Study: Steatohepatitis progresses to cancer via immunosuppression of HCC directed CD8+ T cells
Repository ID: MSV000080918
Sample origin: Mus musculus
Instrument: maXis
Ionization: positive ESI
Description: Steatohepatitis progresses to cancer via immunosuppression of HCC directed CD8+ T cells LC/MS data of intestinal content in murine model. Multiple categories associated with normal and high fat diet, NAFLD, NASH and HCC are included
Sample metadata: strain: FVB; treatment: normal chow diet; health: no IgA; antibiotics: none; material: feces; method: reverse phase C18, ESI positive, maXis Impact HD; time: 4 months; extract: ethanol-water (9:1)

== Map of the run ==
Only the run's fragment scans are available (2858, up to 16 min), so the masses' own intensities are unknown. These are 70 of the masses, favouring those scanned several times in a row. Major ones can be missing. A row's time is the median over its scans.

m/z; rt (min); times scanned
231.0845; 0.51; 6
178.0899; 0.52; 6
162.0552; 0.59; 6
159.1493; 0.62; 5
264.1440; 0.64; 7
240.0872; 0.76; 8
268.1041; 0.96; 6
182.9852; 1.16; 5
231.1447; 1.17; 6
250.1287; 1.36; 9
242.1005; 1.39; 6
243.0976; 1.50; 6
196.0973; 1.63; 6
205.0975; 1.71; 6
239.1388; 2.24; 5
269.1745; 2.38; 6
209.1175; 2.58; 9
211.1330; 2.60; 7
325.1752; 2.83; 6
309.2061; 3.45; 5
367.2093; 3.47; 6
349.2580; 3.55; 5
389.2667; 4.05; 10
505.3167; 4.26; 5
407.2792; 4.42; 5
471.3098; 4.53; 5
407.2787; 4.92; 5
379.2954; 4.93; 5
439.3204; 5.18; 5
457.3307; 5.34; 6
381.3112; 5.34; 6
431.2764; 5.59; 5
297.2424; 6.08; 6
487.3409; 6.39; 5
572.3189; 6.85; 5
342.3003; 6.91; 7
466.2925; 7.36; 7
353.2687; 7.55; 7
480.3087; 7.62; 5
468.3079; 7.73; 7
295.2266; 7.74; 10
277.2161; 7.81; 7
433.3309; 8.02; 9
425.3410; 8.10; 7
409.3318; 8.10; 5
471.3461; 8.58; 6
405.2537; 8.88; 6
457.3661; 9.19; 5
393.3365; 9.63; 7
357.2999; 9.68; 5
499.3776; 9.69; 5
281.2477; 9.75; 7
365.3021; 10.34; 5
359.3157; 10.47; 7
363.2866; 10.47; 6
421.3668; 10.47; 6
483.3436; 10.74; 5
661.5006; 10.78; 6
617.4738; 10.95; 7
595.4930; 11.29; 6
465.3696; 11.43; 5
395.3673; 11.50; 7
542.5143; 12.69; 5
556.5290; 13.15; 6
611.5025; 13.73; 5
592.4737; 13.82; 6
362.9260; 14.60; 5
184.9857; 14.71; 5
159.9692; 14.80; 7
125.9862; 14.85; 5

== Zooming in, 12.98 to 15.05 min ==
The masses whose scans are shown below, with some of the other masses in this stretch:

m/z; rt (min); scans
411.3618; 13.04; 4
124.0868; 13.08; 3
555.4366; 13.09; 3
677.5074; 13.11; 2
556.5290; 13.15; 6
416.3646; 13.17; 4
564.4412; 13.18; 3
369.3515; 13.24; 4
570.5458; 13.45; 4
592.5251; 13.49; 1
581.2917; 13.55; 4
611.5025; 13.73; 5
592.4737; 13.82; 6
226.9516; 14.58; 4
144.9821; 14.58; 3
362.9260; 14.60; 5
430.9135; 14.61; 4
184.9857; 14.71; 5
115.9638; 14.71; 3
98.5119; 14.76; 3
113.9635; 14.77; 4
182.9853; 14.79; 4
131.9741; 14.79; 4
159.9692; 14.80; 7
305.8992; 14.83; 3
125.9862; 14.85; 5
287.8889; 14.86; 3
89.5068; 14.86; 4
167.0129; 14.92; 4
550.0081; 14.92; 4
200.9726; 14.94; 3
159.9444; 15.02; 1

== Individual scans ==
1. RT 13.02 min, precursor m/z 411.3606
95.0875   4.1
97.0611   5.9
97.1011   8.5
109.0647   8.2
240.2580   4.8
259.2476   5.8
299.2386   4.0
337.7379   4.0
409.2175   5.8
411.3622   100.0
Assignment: Tentative composition C29H47O+. A better scan would help confirm this.

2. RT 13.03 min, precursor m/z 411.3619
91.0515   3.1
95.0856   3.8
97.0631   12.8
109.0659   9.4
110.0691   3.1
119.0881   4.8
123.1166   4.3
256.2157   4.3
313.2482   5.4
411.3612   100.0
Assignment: Tentative composition C29H47O+. A better scan would help confirm this.

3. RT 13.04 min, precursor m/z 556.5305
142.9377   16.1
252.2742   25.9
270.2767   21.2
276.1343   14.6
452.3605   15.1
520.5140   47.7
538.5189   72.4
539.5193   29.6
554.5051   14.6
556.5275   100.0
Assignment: Tentative composition C34H70NO4+.

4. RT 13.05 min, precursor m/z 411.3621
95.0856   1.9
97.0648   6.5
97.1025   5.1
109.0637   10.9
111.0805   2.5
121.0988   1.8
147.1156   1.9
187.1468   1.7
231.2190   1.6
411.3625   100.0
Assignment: Tentative composition C29H47O+. A better scan would help confirm this.

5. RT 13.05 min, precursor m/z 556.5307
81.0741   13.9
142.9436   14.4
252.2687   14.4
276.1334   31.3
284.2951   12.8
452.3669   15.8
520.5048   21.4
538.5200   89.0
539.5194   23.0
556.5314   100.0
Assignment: Composition C34H70NO4+; not identified further.

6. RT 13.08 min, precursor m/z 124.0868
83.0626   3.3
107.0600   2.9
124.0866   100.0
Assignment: Composition C6H10N3+; not identified further. A better scan would help confirm this.

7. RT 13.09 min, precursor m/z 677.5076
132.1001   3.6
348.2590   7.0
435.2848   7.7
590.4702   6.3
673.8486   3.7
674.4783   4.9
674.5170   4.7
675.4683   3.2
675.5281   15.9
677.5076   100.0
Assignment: Tentative composition C37H70N2NaO7+. Another ion of the same compound would help confirm this.

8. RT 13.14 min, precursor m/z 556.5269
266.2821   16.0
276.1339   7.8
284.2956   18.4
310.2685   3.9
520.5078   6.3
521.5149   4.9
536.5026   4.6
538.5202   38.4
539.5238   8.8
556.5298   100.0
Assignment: C34H70NO4+; most likely C34H69NO4 as [M+H]+. No structure assigned. A better scan would help confirm this.
Peaks: 284.2956 C18H38NO+ | 520.5078 C34H66NO2+ | 538.5202 C34H68NO3+ | 556.5298 C34H70NO4+ (precursor)

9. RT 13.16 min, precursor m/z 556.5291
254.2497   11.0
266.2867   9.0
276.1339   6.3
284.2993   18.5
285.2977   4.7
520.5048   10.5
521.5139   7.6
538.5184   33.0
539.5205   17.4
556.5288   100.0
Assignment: Composition C34H70NO4+; not identified further. A better scan would help confirm this.

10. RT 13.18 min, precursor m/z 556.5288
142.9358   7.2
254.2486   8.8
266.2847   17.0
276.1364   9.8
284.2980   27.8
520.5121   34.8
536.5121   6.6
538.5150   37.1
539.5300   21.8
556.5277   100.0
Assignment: Composition C34H70NO4+; not identified further.

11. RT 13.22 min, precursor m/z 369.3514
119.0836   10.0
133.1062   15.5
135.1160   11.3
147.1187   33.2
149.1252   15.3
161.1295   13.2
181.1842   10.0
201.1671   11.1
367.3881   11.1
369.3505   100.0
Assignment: Composition C27H45+; not identified further.

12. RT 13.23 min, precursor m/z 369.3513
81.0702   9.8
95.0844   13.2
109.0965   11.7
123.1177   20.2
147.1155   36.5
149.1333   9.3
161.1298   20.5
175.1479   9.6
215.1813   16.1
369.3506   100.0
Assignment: Composition C27H45+; not identified further.

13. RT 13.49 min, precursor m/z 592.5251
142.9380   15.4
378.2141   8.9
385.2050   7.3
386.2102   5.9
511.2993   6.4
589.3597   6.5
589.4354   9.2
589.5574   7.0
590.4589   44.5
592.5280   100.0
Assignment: Tentative composition C35H71NNaO4+. Another ion of the same compound would help confirm this.

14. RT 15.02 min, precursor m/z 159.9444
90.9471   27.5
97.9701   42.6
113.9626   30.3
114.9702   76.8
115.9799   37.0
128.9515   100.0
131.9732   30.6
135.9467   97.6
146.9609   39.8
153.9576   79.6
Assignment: Reads as inorganic or metal-containing ion.

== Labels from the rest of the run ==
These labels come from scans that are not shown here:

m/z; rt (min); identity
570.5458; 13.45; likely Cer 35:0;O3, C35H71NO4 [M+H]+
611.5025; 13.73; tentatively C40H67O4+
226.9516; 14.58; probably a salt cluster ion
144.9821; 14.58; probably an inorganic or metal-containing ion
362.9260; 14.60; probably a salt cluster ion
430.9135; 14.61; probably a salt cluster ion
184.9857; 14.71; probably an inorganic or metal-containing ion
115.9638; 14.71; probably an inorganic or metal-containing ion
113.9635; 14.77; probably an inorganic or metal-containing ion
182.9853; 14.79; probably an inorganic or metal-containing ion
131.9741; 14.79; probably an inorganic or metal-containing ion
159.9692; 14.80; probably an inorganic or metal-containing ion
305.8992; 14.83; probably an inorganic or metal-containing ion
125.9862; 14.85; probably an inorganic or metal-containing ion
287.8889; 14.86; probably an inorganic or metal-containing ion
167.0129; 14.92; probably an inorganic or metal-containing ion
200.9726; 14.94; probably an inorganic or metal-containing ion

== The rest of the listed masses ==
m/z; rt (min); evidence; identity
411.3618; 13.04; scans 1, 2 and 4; tentatively C29H47O+
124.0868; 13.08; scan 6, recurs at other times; probably C6H10N3+ (perhaps background, or a peak's tail)
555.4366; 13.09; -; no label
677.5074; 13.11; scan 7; tentatively C37H70N2NaO7+
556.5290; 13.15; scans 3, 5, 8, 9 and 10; probably C34H69NO4 [M+H]+
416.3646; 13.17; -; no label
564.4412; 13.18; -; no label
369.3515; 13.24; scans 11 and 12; probably C27H45+
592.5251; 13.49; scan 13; tentatively C35H71NNaO4+
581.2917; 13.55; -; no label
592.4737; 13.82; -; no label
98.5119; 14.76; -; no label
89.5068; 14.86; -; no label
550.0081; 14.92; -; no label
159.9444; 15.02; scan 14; probably an inorganic or metal-containing ion